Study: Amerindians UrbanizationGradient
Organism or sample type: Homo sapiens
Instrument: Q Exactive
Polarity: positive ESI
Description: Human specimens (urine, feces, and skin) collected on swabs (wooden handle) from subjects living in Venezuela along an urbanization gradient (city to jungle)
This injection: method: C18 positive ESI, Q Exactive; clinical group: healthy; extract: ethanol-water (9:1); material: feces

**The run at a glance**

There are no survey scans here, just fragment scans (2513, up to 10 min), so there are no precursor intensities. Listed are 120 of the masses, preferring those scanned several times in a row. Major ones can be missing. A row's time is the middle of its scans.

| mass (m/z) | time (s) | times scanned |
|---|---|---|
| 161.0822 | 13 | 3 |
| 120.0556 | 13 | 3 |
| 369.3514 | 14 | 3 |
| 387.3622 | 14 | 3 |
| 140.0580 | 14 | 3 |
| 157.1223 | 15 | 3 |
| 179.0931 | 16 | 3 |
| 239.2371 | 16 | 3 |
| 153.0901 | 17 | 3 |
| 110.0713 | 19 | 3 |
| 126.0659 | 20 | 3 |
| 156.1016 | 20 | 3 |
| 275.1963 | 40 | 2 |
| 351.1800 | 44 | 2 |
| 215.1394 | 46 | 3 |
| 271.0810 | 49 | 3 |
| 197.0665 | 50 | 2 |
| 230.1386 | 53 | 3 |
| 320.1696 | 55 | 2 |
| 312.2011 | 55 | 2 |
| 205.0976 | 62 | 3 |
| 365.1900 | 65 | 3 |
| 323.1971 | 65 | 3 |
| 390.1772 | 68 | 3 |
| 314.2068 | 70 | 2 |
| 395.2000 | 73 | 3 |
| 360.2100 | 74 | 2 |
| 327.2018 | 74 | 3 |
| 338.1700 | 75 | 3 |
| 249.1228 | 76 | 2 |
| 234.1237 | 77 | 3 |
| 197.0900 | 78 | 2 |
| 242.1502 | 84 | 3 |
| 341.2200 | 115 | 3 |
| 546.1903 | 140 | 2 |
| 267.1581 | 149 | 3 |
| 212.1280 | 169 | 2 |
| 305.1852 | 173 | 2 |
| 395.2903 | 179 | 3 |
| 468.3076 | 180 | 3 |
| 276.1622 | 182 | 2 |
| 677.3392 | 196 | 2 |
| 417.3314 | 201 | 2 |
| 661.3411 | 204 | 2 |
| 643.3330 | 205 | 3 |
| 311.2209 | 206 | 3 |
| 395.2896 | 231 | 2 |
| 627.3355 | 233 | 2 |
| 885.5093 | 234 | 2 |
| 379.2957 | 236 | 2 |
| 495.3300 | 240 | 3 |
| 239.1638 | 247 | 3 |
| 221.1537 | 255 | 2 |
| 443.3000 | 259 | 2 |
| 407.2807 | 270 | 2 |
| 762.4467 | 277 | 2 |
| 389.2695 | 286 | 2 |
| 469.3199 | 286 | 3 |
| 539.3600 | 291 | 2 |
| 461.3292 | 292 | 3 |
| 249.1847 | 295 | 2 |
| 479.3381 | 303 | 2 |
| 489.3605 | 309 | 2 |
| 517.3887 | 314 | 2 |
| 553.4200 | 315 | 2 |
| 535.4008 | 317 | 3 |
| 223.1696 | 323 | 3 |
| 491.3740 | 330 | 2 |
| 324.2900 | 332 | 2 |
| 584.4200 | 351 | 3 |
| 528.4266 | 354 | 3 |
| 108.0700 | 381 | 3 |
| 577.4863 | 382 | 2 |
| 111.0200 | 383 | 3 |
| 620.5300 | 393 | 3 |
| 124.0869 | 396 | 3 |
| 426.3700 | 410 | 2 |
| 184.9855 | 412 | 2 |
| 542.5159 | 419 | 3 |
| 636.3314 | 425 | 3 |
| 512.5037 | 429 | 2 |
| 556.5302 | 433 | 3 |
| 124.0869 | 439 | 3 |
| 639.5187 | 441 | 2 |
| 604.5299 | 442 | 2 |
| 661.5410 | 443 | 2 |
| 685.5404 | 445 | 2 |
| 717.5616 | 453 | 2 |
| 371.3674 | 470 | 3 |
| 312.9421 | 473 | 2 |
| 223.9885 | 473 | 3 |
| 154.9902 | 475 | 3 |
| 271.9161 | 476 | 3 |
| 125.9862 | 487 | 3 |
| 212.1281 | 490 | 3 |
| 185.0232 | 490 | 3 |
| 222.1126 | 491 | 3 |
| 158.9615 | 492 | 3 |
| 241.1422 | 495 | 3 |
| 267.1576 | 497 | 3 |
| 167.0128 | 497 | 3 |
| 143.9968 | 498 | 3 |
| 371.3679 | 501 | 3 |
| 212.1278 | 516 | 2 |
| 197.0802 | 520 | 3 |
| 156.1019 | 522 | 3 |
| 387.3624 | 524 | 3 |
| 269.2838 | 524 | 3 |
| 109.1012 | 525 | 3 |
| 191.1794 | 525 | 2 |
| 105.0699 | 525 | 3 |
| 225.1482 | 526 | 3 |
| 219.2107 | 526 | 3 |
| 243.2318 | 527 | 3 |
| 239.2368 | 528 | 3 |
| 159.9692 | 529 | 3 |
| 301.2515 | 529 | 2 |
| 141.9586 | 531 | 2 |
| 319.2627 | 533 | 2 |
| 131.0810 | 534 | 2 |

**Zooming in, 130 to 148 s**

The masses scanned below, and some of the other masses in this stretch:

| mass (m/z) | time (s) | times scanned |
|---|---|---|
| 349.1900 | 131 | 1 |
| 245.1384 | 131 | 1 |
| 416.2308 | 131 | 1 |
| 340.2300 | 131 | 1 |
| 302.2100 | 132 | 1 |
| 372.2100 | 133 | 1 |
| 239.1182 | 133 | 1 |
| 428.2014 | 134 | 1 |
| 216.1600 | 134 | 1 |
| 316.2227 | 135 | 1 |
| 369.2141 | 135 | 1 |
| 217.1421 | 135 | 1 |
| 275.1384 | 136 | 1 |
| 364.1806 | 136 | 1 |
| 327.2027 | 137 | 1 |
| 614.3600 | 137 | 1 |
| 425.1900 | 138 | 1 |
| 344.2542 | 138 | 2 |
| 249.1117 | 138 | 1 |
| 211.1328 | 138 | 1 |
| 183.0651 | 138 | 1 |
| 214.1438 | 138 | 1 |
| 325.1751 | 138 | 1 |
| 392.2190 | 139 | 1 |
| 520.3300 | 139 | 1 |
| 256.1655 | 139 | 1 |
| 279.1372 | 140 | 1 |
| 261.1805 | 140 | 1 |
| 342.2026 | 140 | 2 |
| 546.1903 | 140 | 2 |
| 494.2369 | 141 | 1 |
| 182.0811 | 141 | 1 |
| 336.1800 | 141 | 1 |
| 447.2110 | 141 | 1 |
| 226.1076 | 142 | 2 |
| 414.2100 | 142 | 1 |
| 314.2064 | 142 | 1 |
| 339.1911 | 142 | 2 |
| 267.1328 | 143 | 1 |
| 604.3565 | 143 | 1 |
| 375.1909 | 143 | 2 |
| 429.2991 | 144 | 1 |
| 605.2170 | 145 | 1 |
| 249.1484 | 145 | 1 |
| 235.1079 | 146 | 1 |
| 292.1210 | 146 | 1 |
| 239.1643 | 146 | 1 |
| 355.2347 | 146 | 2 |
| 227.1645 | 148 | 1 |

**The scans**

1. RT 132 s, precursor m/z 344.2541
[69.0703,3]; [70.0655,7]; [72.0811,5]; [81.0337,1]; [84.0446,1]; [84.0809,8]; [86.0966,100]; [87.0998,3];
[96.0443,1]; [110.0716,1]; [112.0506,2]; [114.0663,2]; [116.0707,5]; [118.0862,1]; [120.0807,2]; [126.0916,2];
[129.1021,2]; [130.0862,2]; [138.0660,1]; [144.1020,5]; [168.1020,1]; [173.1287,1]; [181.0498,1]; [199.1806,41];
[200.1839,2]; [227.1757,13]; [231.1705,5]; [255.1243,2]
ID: C17H34N3O4+; most likely C17H33N3O4 as [M+H]+. No structure assigned. (p = 0.96).
Candidates for C17H33N3O4 [M+H]+, with the chance of each: Leu-Leu-Val, CC(C)CC(N)C(=O)NC(CC(C)C)C(=O)NC(C(=O)O)C(C)C: 0.05 | Ile-Leu-Val, CCC(C)C(N)C(=O)NC(CC(C)C)C(=O)NC(C(=O)O)C(C)C: 0.03 | Leu-Ile-Val, CCC(C)C(NC(=O)C(N)CC(C)C)C(=O)NC(C(=O)O)C(C)C: 0.03 | other: 0.89
Assigned peaks: 70.0655 C4H8N+ | 72.0811 C4H10N+ | 84.0809 C5H10N+ | 86.0966 C5H12N+ | 116.0707 C5H10NO2+ | 144.1020 C7H14NO2+ | 199.1806 C11H23N2O+ | 227.1757 C12H23N2O2+ | 231.1705 C11H23N2O3+

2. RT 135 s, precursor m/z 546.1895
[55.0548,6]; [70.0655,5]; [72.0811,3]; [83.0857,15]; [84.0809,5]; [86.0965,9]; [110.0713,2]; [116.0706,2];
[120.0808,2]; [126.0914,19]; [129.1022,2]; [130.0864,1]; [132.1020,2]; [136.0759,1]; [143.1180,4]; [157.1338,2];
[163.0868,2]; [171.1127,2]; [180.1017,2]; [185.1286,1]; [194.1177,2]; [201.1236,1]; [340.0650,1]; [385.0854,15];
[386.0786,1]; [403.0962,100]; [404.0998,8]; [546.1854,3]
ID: Small ions: 86.0965 C5H12N+, 83.0857 C6H11+, 70.0655 C4H8N+, 55.0548 C4H7+.

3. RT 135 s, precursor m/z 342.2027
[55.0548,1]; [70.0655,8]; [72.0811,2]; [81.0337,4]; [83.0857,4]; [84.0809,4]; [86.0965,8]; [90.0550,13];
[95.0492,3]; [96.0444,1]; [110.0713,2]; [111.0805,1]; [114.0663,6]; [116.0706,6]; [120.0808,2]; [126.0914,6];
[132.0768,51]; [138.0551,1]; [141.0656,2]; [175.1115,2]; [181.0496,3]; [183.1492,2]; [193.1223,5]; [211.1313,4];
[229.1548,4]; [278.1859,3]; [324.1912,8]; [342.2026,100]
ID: C16H28N3O5+; most likely C16H27N3O5 as [M+H]+. No structure assigned. (p = 0.88).
Assigned peaks: 70.0655 C4H8N+ | 72.0811 C4H10N+ | 81.0337 C5H5O+ | 83.0857 C6H11+ | 84.0809 C5H10N+ | 86.0965 C5H12N+ | 90.0550 C3H8NO2+ | 95.0492 C6H7O+ | 114.0663 C4H8N3O+ | 116.0706 C5H10NO2+ | 126.0914 C7H12NO+ | 132.0768 C4H10N3O2+ | 181.0496 C9H9O4+ | 193.1223 C12H17O2+ | 229.1548 C11H21N2O3+ | 278.1859 C15H24N3O2+ | 324.1912 C16H26N3O4+ | 342.2026 C16H28N3O5+ precursor

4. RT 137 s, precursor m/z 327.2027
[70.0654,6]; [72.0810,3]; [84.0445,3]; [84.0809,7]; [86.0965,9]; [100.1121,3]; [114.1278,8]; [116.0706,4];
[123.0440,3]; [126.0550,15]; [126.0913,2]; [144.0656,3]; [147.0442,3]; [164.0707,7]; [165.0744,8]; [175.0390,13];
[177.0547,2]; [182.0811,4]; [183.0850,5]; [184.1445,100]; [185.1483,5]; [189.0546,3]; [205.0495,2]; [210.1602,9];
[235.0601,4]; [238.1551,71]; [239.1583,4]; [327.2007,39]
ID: Ion formula probably C15H27N4O4+. (p = 0.57).
Assigned peaks: 70.0654 C4H8N+ | 84.0809 C5H10N+ | 86.0965 C5H12N+ | 114.1278 C7H16N+ | 126.0550 C6H8NO2+ | 164.0707 C9H10NO2+ | 175.0390 C10H7O3+ | 182.0811 C9H12NO3+ | 184.1445 C9H18N3O+ | 210.1602 C11H20N3O+ | 238.1551 C12H20N3O2+ | 327.2007 C15H27N4O4+ precursor

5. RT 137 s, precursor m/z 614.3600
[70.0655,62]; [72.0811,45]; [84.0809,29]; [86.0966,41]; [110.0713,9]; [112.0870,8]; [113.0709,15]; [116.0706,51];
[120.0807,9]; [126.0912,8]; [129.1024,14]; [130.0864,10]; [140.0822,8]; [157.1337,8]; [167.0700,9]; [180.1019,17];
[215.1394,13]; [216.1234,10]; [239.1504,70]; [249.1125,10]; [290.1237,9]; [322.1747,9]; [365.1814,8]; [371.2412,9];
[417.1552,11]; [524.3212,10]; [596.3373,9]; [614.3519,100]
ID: Small ions: 120.0807 C8H10N+, 116.0706 C5H10NO2+, 113.0709 C5H9N2O+, 86.0966 C5H12N+, 84.0809 C5H10N+, 72.0811 C4H10N+, 70.0655 C4H8N+. Possible markers: 86.0966 (leucine or isoleucine immonium), 84.0809 (lysine or pipecolate immonium), 70.0655 (proline immonium).

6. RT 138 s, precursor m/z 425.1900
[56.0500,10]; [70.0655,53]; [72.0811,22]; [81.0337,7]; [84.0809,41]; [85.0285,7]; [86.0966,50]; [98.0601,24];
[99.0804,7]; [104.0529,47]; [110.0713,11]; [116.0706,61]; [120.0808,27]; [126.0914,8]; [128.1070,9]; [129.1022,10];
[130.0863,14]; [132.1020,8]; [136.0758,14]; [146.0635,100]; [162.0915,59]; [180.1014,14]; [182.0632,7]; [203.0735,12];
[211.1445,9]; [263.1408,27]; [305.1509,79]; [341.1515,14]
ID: Small ions: 120.0808 C8H10N+, 116.0706 C5H10NO2+, 86.0966 C5H12N+, 85.0285 C4H5O2+, 84.0809 C5H10N+, 72.0811 C4H10N+, 70.0655 C4H8N+, 56.0500 C3H6N+. Possible markers: 120.0808 (phenylalanine immonium), 86.0966 (leucine or isoleucine immonium), 84.0809 (lysine or pipecolate immonium).

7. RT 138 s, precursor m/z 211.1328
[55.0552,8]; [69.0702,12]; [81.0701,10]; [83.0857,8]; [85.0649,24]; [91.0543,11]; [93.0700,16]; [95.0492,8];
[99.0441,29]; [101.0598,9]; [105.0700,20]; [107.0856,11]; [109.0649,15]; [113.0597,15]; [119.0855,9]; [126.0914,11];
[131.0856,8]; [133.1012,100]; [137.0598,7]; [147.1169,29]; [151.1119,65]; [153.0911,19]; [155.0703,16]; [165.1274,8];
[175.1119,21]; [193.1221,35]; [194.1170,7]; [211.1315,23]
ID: Putatively Jasmonic acid (C12H18O3, [M+H]+): CCC=CCC1C(=O)CCC1CC(=O)O.
Assigned peaks: 55.0552 C4H7+ (piece *C=CCC) | 69.0702 C5H9+ (piece *CC=CCC) | 81.0701 C6H9+ | 83.0857 C6H11+ | 85.0649 C5H9O+ | 91.0543 C7H7+ | 93.0700 C7H9+ | 95.0492 C6H7O+ | 105.0700 C8H9+ | 107.0856 C8H11+ | 109.0649 C7H9O+ | 113.0597 C6H9O2+ | 119.0855 C9H11+ | 131.0856 C10H11+ | 137.0598 C8H9O2+ | 147.1169 C11H15+ | 151.1119 C10H15O+ (piece *C1CCC(=O)C1CC=CCC) | 155.0703 C8H11O3+ (piece *CC1C(=O)CCC1CC(=O)O) | 165.1274 C11H17O+ | 175.1119 C12H15O+ | 193.1221 C12H17O2+ | 211.1315 C12H19O3+ precursor

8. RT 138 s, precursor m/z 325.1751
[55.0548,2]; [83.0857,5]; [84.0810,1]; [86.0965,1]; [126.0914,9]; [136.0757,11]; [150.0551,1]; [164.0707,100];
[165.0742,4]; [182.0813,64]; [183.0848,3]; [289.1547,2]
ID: Ion formula probably C16H25N2O5+. This spectrum alone may not be enough to confirm it. (p = 0.71).
Assigned peaks: 83.0857 C6H11+ | 126.0914 C7H12NO+ | 136.0757 C8H10NO+ | 164.0707 C9H10NO2+ | 182.0813 C9H12NO3+

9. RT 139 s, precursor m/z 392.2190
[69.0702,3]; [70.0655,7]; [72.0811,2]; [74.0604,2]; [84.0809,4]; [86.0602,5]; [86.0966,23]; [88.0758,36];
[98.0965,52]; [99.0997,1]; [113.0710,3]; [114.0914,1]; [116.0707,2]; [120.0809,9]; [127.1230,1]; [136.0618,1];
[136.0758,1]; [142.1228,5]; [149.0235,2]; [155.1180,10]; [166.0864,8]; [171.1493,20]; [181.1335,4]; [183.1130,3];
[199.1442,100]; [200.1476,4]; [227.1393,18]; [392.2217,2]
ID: Ion formula probably C20H30N3O5+. (p = 0.62).
Assigned peaks: 70.0655 C4H8N+ | 86.0602 C4H8NO+ | 86.0966 C5H12N+ | 88.0758 C4H10NO+ | 98.0965 C6H12N+ | 120.0809 C8H10N+ | 142.1228 C8H16NO+ | 155.1180 C8H15N2O+ | 166.0864 C9H12NO2+ | 171.1493 C9H19N2O+ | 181.1335 C10H17N2O+ | 199.1442 C10H19N2O2+ | 227.1393 C11H19N2O3+ | 392.2217 C20H30N3O5+ precursor

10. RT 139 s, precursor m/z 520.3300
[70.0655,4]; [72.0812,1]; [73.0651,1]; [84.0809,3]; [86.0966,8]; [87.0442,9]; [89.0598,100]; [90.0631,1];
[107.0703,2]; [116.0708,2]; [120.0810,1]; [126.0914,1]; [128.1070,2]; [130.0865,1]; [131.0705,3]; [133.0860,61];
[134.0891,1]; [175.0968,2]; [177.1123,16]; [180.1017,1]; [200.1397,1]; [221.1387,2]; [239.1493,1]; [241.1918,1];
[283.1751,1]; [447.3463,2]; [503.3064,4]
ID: The ion is C22H50NO12+. (p = 0.98).
Assigned peaks: 87.0442 C4H7O2+ | 89.0598 C4H9O2+ | 177.1123 C8H17O4+ | 503.3064 C22H47O12+

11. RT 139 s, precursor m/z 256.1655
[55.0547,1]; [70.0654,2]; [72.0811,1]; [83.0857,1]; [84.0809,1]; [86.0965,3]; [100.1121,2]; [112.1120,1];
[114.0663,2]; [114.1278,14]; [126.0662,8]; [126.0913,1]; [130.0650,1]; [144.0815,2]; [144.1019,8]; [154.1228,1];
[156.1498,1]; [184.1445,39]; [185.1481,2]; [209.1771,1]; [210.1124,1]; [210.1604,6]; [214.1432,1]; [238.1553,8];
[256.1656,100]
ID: C12H22N3O3+; most likely C12H21N3O3 as [M+H]+. No structure assigned. (p = 0.71).
Assigned peaks: 70.0654 C4H8N+ | 86.0965 C5H12N+ | 100.1121 C6H14N+ | 114.1278 C7H16N+ | 126.0662 C5H8N3O+ | 144.0815 C10H10N+ | 144.1019 C7H14NO2+ | 184.1445 C9H18N3O+ | 210.1604 C11H20N3O+ | 238.1553 C12H20N3O2+ | 256.1656 C12H22N3O3+ precursor

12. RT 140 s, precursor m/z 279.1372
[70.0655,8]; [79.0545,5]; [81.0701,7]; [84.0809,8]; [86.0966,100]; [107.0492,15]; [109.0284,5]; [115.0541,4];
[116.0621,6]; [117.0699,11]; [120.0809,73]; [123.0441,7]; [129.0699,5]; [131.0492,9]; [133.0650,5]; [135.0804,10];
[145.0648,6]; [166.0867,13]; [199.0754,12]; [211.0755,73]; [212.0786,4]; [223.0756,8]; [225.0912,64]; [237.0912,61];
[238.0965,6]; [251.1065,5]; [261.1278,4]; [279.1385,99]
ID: Precursor loses C3H6 to 237.0912, C5H8 to 211.0755. Ranked ion formulas (unconfirmed): C11H23N2O4S+ 0.87. The first would be C11H22N2O4S as [M+H]+. Under C11H23N2O4S+: assigned ions: 261.1278 C11H21N2O3S+, 251.1065 C9H19N2O4S+, 237.0912 C8H17N2O4S+, 225.0912 C7H17N2O4S+, 223.0756 C7H15N2O4S+, 211.0755 C6H15N2O4S+, 199.0754 C5H15N2O4S+, 166.0867 C9H12NO2+, 145.0648 C10H9O+, 135.0804 C9H11O+, 133.0650 C9H9O+, 131.0492 C9H7O+, 129.0699 C10H9+, 123.0441 C7H7O2+, 120.0809 C8H10N+, 117.0699 C9H9+, 115.0541 C9H7+, 109.0284 C6H5O2+, 107.0492 C7H7O+, 86.0966 C5H12N+, 84.0809 C5H10N+, 81.0701 C6H9+, 79.0545 C6H7+, 70.0655 C4H8N+.

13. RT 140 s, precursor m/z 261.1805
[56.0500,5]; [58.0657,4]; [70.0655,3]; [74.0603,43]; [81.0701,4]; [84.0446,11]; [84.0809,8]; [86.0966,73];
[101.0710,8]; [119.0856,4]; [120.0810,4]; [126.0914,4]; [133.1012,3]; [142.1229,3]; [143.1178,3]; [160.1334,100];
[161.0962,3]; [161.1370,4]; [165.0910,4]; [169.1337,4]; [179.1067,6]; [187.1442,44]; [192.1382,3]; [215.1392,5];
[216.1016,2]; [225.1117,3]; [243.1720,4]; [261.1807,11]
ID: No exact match. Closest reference: Thr-Ile, CCC(C)C(NC(=O)C(N)C(C)O)C(=O)O ([M+H]+ 233.1496), shifted by +28.0313 (+C2H4). So [M+H]+ of C12H24N2O4. Treat the relationship as a lead only.
Assigned peaks: 56.0500 C3H6N+ | 58.0657 C3H8N+ | 70.0655 C4H8N+ | 74.0603 C3H8NO+ | 84.0446 C4H6NO+ | 84.0809 C5H10N+ | 86.0966 C5H12N+ | 101.0710 C4H9N2O+ | 120.0810 C8H10N+ | 142.1229 C8H16NO+ | 143.1178 C7H15N2O+ | 160.1334 C8H18NO2+ | 165.0910 C10H13O2+ | 169.1337 C9H17N2O+ | 179.1067 C11H15O2+ | 187.1442 C9H19N2O2+ | 215.1392 C10H19N2O3+ | 243.1720 C12H23N2O3+ | 261.1807 C12H25N2O4+ precursor

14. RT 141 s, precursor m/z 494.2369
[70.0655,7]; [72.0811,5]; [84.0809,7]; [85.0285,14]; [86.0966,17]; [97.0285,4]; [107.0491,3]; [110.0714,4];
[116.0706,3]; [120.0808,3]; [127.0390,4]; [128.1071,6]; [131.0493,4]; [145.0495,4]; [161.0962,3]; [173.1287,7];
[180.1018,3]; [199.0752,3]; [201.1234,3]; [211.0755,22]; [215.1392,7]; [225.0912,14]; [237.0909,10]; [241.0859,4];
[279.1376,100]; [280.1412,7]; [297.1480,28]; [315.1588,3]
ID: C25H36NO9+; most likely C25H32O9 as [M+NH4]+. No structure assigned. Some main peaks are unassigned, so the spectrum may be mixed.

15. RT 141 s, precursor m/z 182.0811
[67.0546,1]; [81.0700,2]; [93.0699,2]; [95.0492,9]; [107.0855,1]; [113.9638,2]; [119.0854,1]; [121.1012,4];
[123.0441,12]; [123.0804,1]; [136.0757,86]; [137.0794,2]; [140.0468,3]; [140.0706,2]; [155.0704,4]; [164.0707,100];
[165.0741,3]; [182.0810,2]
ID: The ion is C9H12NO3+. (p = 0.99).
Assigned peaks: 95.0492 C6H7O+ | 123.0441 C7H7O2+ | 136.0757 C8H10NO+ | 164.0707 C9H10NO2+ | 182.0810 C9H12NO3+ precursor

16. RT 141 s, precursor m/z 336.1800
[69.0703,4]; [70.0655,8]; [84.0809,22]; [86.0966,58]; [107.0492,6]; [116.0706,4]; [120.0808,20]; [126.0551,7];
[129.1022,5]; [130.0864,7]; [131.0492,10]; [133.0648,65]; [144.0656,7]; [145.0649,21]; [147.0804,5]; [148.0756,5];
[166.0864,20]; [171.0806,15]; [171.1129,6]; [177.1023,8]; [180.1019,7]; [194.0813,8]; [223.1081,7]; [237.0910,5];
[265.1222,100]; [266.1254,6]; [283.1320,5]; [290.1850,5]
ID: C18H26NO5+; most likely C18H25NO5 as [M+H]+. No structure assigned. This scan alone may not settle the call. (p = 0.79).
Assigned peaks: 70.0655 C4H8N+ | 84.0809 C5H10N+ | 86.0966 C5H12N+ | 107.0492 C7H7O+ | 120.0808 C8H10N+ | 126.0551 C6H8NO2+ | 130.0864 C6H12NO2+ | 131.0492 C9H7O+ | 133.0648 C9H9O+ | 144.0656 C6H10NO3+ | 145.0649 C10H9O+ | 147.0804 C10H11O+ | 148.0756 C9H10NO+ | 166.0864 C9H12NO2+ | 171.0806 C12H11O+ | 180.1019 C10H14NO2+ | 194.0813 C10H12NO3+ | 237.0910 C16H13O2+ | 265.1222 C18H17O2+ | 283.1320 C18H19O3+

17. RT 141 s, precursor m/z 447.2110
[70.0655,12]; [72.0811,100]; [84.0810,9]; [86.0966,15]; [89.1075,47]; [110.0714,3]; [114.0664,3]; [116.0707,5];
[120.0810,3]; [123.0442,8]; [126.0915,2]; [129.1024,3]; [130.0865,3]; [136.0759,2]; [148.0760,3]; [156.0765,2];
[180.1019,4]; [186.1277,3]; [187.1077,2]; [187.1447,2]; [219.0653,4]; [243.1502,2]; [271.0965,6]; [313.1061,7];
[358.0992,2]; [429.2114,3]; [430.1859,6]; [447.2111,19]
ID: Ranked ion formulas (unconfirmed): C23H31N2O7+ 0.53. Under C23H31N2O7+: assigned product ions: 430.1859 C23H28NO7+, 313.1061 C18H17O5+, 271.0965 C16H15O4+, 180.1019 C10H14NO2+, 123.0442 C7H7O2+, 116.0707 C5H10NO2+, 89.1075 C4H13N2+, 86.0966 C5H12N+, 84.0810 C5H10N+, 72.0811 C4H10N+, 70.0655 C4H8N+.

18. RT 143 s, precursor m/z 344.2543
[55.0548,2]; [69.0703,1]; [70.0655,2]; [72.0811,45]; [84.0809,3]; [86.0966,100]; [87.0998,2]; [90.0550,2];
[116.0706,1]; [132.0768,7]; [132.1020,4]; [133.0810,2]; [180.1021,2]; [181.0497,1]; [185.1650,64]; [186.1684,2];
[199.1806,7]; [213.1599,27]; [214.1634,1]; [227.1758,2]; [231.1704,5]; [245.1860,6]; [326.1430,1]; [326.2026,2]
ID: C17H34N3O4+; most likely C17H33N3O4 as [M+H]+. No structure assigned. (p = 0.99). Class: Polypeptides.
Candidates for C17H33N3O4 [M+H]+, with the chance of each: Val-Ile-Ile, CCC(C)C(NC(=O)C(NC(=O)C(N)C(C)C)C(C)CC)C(=O)O: 0.06 | Val-Ile-Leu, CCC(C)C(NC(=O)C(N)C(C)C)C(=O)NC(CC(C)C)C(=O)O: 0.04 | Val-Leu-Ile, CCC(C)C(NC(=O)C(CC(C)C)NC(=O)C(N)C(C)C)C(=O)O: 0.03 | other: 0.87
Assigned peaks: 72.0811 C4H10N+ | 86.0966 C5H12N+ | 132.0768 C4H10N3O2+ | 132.1020 C6H14NO2+ | 185.1650 C10H21N2O+ | 199.1806 C11H23N2O+ | 213.1599 C11H21N2O2+ | 231.1704 C11H23N2O3+ | 245.1860 C12H25N2O3+

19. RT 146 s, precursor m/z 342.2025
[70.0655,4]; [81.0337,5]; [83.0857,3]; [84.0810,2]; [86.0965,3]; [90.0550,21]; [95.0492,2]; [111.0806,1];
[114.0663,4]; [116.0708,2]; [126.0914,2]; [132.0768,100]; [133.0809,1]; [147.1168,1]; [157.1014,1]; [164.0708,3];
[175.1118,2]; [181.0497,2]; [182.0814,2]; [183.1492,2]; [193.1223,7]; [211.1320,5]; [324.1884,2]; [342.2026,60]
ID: C16H28N3O5+; most likely C16H27N3O5 as [M+H]+. No structure assigned. (p = 0.89).
Assigned peaks: 81.0337 C5H5O+ | 90.0550 C3H8NO2+ | 132.0768 C4H10N3O2+ | 193.1223 C12H17O2+ | 211.1320 C12H19O3+ | 342.2026 C16H28N3O5+ precursor

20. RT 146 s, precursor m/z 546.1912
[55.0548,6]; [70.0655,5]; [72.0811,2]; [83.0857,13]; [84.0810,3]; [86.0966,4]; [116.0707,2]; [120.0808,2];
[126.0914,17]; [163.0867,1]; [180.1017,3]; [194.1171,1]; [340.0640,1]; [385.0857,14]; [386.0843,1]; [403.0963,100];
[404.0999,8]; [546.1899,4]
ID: Small ions: 83.0857 C6H11+, 55.0548 C4H7+.

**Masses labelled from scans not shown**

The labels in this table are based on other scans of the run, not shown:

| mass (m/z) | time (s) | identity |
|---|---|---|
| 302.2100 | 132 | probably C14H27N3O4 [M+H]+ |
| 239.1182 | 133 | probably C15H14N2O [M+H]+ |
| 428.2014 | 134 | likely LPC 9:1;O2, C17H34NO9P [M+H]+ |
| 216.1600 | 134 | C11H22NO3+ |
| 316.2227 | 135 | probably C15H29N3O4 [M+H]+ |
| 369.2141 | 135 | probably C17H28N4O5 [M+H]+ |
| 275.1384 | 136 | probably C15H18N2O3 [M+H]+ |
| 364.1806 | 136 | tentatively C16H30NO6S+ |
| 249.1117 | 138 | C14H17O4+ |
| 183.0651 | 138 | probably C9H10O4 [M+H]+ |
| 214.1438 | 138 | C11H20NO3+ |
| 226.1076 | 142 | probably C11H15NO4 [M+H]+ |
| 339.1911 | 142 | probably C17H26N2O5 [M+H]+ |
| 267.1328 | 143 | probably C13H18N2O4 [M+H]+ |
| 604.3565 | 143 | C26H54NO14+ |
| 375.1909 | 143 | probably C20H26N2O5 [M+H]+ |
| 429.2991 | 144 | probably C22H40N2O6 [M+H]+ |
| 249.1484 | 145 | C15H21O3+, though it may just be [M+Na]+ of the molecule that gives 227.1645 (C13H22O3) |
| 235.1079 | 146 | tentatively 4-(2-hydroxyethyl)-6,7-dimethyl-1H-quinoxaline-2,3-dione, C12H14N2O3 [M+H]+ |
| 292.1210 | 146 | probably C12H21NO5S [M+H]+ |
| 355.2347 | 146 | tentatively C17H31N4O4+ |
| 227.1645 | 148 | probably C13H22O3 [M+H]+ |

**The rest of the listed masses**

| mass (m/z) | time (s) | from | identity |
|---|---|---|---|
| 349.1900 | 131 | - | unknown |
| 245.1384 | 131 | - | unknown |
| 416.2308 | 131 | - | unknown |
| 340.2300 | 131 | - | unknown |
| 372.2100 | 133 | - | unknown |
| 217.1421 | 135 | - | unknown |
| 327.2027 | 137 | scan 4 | tentatively C15H27N4O4+ |
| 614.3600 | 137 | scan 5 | unknown |
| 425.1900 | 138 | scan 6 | unknown |
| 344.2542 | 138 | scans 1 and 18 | probably C17H33N3O4 [M+H]+ |
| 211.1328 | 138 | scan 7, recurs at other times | putatively Jasmonic acid, C12H18O3 [M+H]+ (perhaps background, or a peak's tail) |
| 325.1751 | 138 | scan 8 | tentatively C16H25N2O5+ |
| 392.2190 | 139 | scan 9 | tentatively C20H30N3O5+ |
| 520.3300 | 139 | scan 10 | C22H50NO12+ |
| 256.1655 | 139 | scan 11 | probably C12H21N3O3 [M+H]+ |
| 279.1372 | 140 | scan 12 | unknown |
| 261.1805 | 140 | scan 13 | probably C12H24N2O4 [M+H]+ |
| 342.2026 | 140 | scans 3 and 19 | probably C16H27N3O5 [M+H]+ |
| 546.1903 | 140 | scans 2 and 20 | unknown |
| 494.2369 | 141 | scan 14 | probably C25H32O9 [M+NH4]+ (the spectrum may be mixed) |
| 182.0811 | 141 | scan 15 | C9H12NO3+ |
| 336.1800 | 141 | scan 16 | probably C18H25NO5 [M+H]+ |
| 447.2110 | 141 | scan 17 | unknown |
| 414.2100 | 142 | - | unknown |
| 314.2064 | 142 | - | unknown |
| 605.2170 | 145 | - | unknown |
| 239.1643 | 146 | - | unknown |